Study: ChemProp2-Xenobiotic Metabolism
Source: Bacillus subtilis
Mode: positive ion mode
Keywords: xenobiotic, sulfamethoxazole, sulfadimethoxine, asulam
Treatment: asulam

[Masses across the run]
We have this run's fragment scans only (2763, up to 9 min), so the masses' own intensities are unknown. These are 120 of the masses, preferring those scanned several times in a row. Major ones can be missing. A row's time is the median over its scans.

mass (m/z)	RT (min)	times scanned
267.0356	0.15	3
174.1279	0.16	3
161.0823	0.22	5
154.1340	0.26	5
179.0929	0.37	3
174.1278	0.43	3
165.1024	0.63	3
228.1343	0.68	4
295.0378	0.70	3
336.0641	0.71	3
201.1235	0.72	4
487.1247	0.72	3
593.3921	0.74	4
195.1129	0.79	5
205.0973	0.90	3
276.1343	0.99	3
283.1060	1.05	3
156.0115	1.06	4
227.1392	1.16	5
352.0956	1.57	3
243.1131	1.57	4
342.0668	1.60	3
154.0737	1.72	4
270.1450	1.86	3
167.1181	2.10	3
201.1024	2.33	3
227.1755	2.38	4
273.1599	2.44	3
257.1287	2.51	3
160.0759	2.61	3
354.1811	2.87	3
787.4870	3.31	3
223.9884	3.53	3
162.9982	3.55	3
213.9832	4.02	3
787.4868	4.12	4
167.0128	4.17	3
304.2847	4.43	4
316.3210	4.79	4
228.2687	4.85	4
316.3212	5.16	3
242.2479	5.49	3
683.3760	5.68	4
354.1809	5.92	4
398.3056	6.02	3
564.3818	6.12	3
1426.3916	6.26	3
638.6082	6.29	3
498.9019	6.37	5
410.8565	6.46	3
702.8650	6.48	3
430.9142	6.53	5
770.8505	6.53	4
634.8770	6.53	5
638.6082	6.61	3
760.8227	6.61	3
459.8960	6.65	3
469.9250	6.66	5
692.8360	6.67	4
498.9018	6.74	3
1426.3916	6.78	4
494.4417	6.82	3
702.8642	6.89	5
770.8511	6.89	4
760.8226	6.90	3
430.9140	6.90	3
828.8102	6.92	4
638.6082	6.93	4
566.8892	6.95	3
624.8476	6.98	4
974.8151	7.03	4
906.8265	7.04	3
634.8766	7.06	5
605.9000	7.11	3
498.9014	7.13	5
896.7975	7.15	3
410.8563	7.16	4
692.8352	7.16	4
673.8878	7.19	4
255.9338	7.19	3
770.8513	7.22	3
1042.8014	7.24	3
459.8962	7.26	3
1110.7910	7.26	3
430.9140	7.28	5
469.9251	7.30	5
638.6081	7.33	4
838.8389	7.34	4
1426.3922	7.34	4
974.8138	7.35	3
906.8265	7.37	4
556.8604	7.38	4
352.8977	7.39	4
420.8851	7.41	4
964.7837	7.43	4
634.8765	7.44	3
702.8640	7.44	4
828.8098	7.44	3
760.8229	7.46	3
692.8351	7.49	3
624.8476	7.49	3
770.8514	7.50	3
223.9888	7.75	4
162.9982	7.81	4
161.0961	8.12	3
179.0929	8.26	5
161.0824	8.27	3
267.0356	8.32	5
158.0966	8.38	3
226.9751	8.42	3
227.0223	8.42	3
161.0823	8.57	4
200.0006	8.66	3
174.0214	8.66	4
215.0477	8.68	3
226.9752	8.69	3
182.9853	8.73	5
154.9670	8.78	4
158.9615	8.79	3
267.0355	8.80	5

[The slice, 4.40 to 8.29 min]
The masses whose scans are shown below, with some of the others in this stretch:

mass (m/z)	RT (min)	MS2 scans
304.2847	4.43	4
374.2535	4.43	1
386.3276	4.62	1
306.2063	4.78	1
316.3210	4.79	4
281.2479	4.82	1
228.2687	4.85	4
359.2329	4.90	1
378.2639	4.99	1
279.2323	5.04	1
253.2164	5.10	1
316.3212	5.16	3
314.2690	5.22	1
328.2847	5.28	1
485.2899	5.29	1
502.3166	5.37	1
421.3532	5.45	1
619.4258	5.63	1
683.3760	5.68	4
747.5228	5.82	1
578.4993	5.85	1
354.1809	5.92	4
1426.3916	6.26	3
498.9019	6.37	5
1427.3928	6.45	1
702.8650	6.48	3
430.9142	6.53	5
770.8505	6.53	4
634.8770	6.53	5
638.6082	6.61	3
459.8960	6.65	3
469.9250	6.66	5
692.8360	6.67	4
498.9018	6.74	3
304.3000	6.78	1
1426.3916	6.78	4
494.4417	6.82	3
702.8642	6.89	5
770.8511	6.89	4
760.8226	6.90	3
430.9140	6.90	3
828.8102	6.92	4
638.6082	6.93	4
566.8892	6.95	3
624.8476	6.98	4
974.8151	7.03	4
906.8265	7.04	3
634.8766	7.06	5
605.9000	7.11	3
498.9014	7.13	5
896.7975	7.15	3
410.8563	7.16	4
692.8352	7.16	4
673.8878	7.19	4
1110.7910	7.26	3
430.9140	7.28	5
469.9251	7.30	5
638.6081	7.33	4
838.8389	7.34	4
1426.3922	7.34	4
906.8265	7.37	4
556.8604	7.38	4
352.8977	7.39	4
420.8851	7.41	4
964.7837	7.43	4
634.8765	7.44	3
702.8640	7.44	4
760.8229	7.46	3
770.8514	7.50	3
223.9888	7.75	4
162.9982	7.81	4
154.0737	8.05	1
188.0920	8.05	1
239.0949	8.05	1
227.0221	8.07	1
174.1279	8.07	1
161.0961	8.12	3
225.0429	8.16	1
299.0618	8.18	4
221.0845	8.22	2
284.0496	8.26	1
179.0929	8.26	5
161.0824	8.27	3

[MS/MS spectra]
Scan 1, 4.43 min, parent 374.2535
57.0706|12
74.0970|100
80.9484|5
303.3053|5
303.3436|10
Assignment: Ion formula C19H36NO6+; adduct and structure open.
Assigned peaks:
57.0706: C4H9+
74.0970: C4H12N+

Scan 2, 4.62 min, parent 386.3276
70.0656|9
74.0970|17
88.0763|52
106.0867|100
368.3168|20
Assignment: Ion formula C22H44NO4+; adduct and structure open. Likely class: Fatty Acyls.
Assigned peaks:
70.0656: C4H8N+
74.0970: C4H12N+
88.0763: C4H10NO+
106.0867: C4H12NO2+
368.3168: C22H42NO3+ loss of H2O

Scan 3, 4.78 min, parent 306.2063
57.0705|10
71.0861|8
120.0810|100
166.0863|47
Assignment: Ion C18H28NO3+, likely [M+H]+ of C18H27NO3; structure open. Likely class: Carboxylic acids and derivatives.
Chance of each structure for C18H27NO3 [M+H]+:
29% Phe-C9:0, CCCCCCCCC(=O)NC(Cc1ccccc1)C(=O)O
71% none of these
Assigned peaks:
57.0705: C4H9+
71.0861: C5H11+
120.0810: C8H10N+
166.0863: C9H12NO2+

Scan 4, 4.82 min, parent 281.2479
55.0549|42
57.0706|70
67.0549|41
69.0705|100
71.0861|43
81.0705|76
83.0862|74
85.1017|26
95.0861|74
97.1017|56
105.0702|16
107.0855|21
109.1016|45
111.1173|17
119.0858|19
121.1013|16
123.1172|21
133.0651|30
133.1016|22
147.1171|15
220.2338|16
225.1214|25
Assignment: Ion formula C18H33O2+; adduct and structure open. Likely class: Fatty Acyls.
Assigned peaks:
55.0549: C4H7+
57.0706: C4H9+
67.0549: C5H7+
69.0705: C5H9+
71.0861: C5H11+
81.0705: C6H9+
83.0862: C6H11+
85.1017: C6H13+
95.0861: C7H11+
97.1017: C7H13+
105.0702: C8H9+
107.0855: C8H11+
109.1016: C8H13+
111.1173: C8H15+
119.0858: C9H11+
121.1013: C9H13+
123.1172: C9H15+
133.1016: C10H13+
147.1171: C11H15+

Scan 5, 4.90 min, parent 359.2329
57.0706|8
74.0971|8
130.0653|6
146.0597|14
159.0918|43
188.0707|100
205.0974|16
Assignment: Putatively C10:0 N-Acyl Tryptophan (C21H30N2O3, [M+H]+): CCCCCCCCCC(=O)NC(Cc1c[nH]c2ccccc12)C(=O)O.
Assigned peaks:
130.0653: C9H8N+ indolylmethyl (quinolinium)
146.0597: C9H8NO+
159.0918: C10H11N2+ tryptophan immonium
188.0707: C11H10NO2+ from *C(Cc1c[nH]c2ccccc12)C(=O)O
205.0974: C11H13N2O2+ from *NC(Cc1c[nH]c2ccccc12)C(=O)O

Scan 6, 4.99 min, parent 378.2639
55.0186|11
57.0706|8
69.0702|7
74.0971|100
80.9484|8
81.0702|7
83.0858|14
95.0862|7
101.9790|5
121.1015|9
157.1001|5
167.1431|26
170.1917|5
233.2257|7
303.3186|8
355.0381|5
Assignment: Ion formula C22H36NO4+; adduct and structure open.
Chance of each structure for C22H35NO4 [M+H]+:
29% p-nitrophenyl palmitate, CCCCCCCCCCCCCCCC(=O)Oc1ccc([N+](=O)[O-])cc1
7% 4-[11-(butylamino)-11-oxoundecoxy]benzoic acid, CCCCNC(=O)CCCCCCCCCCOc1ccc(C(=O)O)cc1
4% CCCCCC=CC=CCCCCCCCCC(=O)ON1C(=O)CCC1=O
60% none of these
Assigned peaks:
55.0186: C3H3O+
57.0706: C4H9+
69.0702: C5H9+
74.0971: C4H12N+
81.0702: C6H9+
83.0858: C6H11+
95.0862: C7H11+
121.1015: C9H13+
167.1431: C11H19O+
170.1917: C11H24N+

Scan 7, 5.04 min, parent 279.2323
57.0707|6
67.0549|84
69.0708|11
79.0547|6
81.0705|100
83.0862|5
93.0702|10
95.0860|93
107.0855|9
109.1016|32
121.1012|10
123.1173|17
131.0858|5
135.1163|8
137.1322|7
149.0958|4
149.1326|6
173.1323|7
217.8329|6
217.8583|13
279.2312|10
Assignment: Ion formula C18H31O2+; adduct and structure open. Likely class: Fatty Acyls.
Assigned peaks:
57.0707: C4H9+
67.0549: C5H7+
69.0708: C5H9+
79.0547: C6H7+
81.0705: C6H9+
83.0862: C6H11+
93.0702: C7H9+
95.0860: C7H11+
107.0855: C8H11+
109.1016: C8H13+
121.1012: C9H13+
123.1173: C9H15+
131.0858: C10H11+
135.1163: C10H15+
137.1322: C10H17+
149.0958: C10H13O+
149.1326: C11H17+
279.2312: C18H31O2+ precursor

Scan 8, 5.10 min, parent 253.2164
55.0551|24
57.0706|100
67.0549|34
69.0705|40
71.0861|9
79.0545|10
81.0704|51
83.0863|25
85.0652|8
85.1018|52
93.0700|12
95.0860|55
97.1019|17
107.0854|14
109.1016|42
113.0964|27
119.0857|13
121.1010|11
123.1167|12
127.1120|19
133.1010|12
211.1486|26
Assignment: Ion formula C16H29O2+; adduct and structure open. Likely class: Fatty Acyls.
Assigned peaks:
55.0551: C4H7+
57.0706: C4H9+
67.0549: C5H7+
69.0705: C5H9+
71.0861: C5H11+
79.0545: C6H7+
81.0704: C6H9+
83.0863: C6H11+
85.0652: C5H9O+
85.1018: C6H13+
93.0700: C7H9+
95.0860: C7H11+
97.1019: C7H13+
107.0854: C8H11+
109.1016: C8H13+
113.0964: C7H13O+
119.0857: C9H11+
121.1010: C9H13+
123.1167: C9H15+
127.1120: C8H15O+
133.1010: C10H13+

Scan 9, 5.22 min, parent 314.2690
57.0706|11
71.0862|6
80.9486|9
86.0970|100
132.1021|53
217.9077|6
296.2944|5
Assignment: Ion C18H36NO3+, likely [M+H]+ of C18H35NO3; structure open. Likely class: Carboxylic acids and derivatives.
Assigned peaks:
57.0706: C4H9+
71.0862: C5H11+
86.0970: C5H12N+
132.1021: C6H14NO2+

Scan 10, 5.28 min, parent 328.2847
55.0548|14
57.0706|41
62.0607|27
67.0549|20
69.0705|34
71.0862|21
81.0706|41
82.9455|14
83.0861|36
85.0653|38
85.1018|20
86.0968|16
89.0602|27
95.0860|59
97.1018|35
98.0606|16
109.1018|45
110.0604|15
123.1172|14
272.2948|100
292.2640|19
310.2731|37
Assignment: Ion C19H38NO3+, likely [M+H]+ of C19H37NO3; structure open.
Assigned peaks:
55.0548: C4H7+
57.0706: C4H9+
62.0607: C2H8NO+
67.0549: C5H7+
69.0705: C5H9+
71.0862: C5H11+
81.0706: C6H9+
83.0861: C6H11+
85.0653: C5H9O+
85.1018: C6H13+
86.0968: C5H12N+
95.0860: C7H11+
97.1018: C7H13+
98.0606: C5H8NO+
109.1018: C8H13+
110.0604: C6H8NO+
123.1172: C9H15+
272.2948: C17H38NO+ loss of C2O2
292.2640: C19H34NO+ loss of 2 H2O

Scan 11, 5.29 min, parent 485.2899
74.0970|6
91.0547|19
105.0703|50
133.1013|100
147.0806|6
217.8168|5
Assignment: Ion formula C29H41O6+; adduct and structure open. Likely class: Benzene and substituted derivatives.
Assigned peaks:
91.0547: C7H7+
105.0703: C8H9+
133.1013: C10H13+
147.0806: C10H11O+

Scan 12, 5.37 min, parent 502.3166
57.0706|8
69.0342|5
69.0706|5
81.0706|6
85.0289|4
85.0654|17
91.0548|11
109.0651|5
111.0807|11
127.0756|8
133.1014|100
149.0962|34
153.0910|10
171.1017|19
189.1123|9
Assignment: [M+NH4]+ of C29H40O6, probably CCCc1ccc(C2OC(C(O)CO)C3OC(c4ccc(CCC)cc4)OC(CCC)C3O2)cc1. Likely class: Benzene and substituted derivatives.
Chance of each structure for C29H40O6 [M+NH4]+:
81% CCCc1ccc(C2OC(C(O)CO)C3OC(c4ccc(CCC)cc4)OC(CCC)C3O2)cc1
19% none of these
Assigned peaks:
57.0706: C4H9+
69.0342: C4H5O+
69.0706: C5H9+
81.0706: C6H9+
85.0289: C4H5O2+
85.0654: C5H9O+
91.0548: C7H7+ benzyl/tropylium
109.0651: C7H9O+
111.0807: C7H11O+
127.0756: C7H11O2+
133.1014: C10H13+
149.0962: C10H13O+
153.0910: C9H13O2+
171.1017: C9H15O3+
189.1123: C9H17O4+

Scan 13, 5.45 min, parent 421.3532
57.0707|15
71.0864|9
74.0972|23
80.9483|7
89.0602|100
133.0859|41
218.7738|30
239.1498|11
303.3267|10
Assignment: Ion C23H49O6+, likely [M+H]+ of C23H48O6; structure open. Likely class: Organooxygen compounds.
Chance of each structure for C23H48O6 [M+H]+:
48% 2-[2-[2-[2-(2-tridecoxyethoxy)ethoxy]ethoxy]ethoxy]ethanol, CCCCCCCCCCCCCOCCOCCOCCOCCOCCO
52% none of these
Assigned peaks:
57.0707: C4H9+
71.0864: C5H11+
239.1498: C10H23O6+

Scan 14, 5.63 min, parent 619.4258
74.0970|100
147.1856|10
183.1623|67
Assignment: Fragments with one fitting formula: 74.0970 C4H12N+. Tentative formulas, best first: C42H55N2O2+, score 0.39.

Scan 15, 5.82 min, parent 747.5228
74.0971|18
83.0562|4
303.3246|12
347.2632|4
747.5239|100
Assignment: Ion formula C38H76NaO12+; adduct and structure open. Another ion of the same compound would help confirm this.

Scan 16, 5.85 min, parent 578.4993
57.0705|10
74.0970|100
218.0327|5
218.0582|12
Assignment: Fragments with one fitting formula: 74.0970 C4H12N+. Tentative formulas, best first: C32H68NO7+, score 0.50.

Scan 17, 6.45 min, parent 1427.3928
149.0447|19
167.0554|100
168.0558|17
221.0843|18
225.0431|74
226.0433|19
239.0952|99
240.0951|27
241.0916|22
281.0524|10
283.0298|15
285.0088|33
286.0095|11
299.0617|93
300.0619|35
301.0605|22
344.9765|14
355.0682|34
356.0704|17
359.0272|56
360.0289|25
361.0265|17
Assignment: Reads as siloxane background ion.

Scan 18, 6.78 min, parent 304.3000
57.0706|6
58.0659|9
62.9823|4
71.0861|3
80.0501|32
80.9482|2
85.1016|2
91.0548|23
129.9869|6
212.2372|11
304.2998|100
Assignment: Likely Benzododecinium, CCCCCCCCCCCC[N+](C)(C)Cc1ccccc1 or a close isomer (C21H38N, [M]+).
Assigned peaks:
57.0706: C4H9+
58.0659: C3H8N+
71.0861: C5H11+
80.0501: C5H6N+
85.1016: C6H13+
91.0548: C7H7+
212.2372: C14H30N+ loss of C7H8
304.2998: C21H38N+ precursor

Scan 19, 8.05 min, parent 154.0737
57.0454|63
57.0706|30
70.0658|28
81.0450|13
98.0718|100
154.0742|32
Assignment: Fragments with one fitting formula: 98.0718 C4H8N3+, 81.0450 C4H5N2+.

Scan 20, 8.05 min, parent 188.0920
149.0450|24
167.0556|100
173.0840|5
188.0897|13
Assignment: Reads as siloxane background ion.

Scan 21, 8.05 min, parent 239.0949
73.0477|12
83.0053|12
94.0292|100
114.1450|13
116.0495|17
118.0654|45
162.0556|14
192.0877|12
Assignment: Tentative formulas, best first: C12H16ClN2O+, score 0.54. The first would be C12H15ClN2O as [M+H]+. Under C12H16ClN2O+: fragments: 118.0654 C8H8N+, 116.0495 C8H6N+, 94.0292 C5H4NO+.

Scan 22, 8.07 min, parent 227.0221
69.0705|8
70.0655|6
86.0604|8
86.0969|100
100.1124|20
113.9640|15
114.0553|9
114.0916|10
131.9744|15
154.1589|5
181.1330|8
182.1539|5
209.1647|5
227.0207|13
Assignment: Reads as inorganic or metal-containing ion. A better scan would help confirm this.

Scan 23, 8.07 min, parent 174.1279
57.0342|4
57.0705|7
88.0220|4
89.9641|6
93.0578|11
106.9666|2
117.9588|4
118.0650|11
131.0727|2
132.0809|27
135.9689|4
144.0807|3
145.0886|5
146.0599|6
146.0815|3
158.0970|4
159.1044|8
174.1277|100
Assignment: [M+H]+ of C12H15N; best candidate, uncertain: 2,2,4-Trimethyl-1,2-dihydroquinoline, CC1=CC(C)(C)Nc2ccccc21.
Chance of each structure for C12H15N [M+H]+:
70% 2,2,4-Trimethyl-1,2-dihydroquinoline, CC1=CC(C)(C)Nc2ccccc21
6% 3-tert-butyl-1H-indole, CC(C)(C)c1c[nH]c2ccccc12
4% 2-tert-butyl-3H-indole, CC(C)(C)C1=Nc2ccccc2C1
20% none of these
Assigned peaks:
57.0705: C4H9+
93.0578: C6H7N+•
118.0650: C8H8N+ loss of C4H8
132.0809: C9H10N+ loss of C3H6
144.0807: C10H10N+ loss of C2H6
145.0886: C10H11N+•
158.0970: C11H12N+ loss of CH4
159.1044: C11H13N+•
174.1277: C12H16N+ precursor

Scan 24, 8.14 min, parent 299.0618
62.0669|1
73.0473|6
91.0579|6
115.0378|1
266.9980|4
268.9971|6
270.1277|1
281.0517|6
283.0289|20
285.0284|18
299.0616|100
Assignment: Reads as metal adduct ion.

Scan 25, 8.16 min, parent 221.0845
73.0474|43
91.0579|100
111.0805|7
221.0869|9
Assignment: Reads as metal adduct ion. A better scan would help confirm this.

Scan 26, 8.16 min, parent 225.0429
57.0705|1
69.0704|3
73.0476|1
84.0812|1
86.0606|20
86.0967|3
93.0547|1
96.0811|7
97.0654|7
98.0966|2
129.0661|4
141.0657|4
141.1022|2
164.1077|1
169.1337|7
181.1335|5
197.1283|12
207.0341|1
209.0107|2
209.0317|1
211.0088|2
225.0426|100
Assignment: Fragments with one fitting formula: 97.0654 C6H9O+, 93.0547 C3H9O3+, 86.0606 C4H8NO+, 69.0704 C5H9+.

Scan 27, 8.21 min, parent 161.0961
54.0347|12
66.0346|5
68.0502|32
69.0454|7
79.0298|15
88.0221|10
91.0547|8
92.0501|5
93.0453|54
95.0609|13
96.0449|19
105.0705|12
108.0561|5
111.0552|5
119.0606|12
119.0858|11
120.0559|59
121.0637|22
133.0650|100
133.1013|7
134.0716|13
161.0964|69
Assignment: Ion formula probably C11H13O+.

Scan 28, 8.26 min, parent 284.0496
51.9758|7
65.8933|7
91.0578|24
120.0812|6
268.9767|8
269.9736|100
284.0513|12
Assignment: Reads as inorganic or metal-containing ion.

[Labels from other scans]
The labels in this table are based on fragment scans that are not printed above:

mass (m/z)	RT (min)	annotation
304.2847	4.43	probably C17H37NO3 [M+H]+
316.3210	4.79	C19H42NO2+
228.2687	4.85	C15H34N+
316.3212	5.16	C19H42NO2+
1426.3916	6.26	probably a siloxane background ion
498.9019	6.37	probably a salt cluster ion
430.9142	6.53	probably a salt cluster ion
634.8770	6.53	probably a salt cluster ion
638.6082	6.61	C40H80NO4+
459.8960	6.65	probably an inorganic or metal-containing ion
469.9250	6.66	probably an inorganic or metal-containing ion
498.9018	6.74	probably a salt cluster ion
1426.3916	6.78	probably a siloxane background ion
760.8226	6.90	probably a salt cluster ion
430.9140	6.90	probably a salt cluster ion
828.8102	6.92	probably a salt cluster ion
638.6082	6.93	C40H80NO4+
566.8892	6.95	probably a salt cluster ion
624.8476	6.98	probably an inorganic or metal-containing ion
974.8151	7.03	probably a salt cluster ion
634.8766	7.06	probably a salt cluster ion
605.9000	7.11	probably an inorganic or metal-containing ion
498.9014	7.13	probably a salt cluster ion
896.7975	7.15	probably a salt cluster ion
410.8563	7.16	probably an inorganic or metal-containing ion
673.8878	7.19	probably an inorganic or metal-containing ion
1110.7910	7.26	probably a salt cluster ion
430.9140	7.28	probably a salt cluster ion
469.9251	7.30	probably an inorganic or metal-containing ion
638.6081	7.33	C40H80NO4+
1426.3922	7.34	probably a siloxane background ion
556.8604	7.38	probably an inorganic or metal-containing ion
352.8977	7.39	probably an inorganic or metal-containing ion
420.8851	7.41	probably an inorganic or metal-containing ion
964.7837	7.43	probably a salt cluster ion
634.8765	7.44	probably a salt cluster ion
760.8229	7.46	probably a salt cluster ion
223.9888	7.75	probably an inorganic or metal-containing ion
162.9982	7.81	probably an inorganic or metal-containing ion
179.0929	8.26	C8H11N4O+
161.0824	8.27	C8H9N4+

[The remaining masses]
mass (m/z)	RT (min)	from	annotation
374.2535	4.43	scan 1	C19H36NO6+
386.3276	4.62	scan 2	C22H44NO4+
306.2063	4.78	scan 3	probably C18H27NO3 [M+H]+
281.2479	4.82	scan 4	C18H33O2+
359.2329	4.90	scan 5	putatively C10:0 N-Acyl Tryptophan, C21H30N2O3 [M+H]+
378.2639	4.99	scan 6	C22H36NO4+
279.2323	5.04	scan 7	C18H31O2+
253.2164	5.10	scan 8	C16H29O2+
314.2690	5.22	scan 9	probably C18H35NO3 [M+H]+
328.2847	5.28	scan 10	probably C19H37NO3 [M+H]+
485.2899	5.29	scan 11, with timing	probably [M+H]+ of the molecule that gives 502.3166 (C29H40O6)
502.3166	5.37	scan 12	likely CCCc1ccc(C2OC(C(O)CO)C3OC(c4ccc(CCC)cc4)OC(CCC)C3O2)cc1, C29H40O6 [M+NH4]+
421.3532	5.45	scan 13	probably C23H48O6 [M+H]+
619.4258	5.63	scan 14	unlabelled
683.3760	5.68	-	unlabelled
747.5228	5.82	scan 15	probably C38H76NaO12+
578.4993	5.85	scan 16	unlabelled
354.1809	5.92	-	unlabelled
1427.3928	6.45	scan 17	probably a siloxane background ion
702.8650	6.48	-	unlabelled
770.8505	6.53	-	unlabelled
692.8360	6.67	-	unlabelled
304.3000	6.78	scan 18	likely Benzododecinium or an isomer, C21H38N [M]+, usually a lab contaminant
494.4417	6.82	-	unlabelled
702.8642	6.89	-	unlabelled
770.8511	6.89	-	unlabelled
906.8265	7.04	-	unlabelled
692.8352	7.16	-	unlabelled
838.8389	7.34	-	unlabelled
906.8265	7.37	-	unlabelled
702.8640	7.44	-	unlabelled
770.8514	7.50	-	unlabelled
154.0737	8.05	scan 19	unlabelled
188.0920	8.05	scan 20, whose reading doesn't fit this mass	unlabelled
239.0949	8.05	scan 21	unlabelled
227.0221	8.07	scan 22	probably an inorganic or metal-containing ion
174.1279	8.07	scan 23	tentatively 2,2,4-Trimethyl-1,2-dihydroquinoline, C12H15N [M+H]+, usually a lab contaminant
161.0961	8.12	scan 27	tentatively C11H13O+
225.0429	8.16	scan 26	unlabelled
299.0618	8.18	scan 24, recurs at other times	probably a metal adduct ion (perhaps background, or a peak's tail)
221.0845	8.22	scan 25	probably a metal adduct ion
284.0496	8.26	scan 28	probably an inorganic or metal-containing ion

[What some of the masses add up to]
- At 5.37 min, 2 masses probably come from one molecule, likely CCCc1ccc(C2OC(C(O)CO)C3OC(c4ccc(CCC)cc4)OC(CCC)C3O2)cc1 (C29H40O6): 502.3166 [M+NH4]+ and 485.2899 [M+H]+.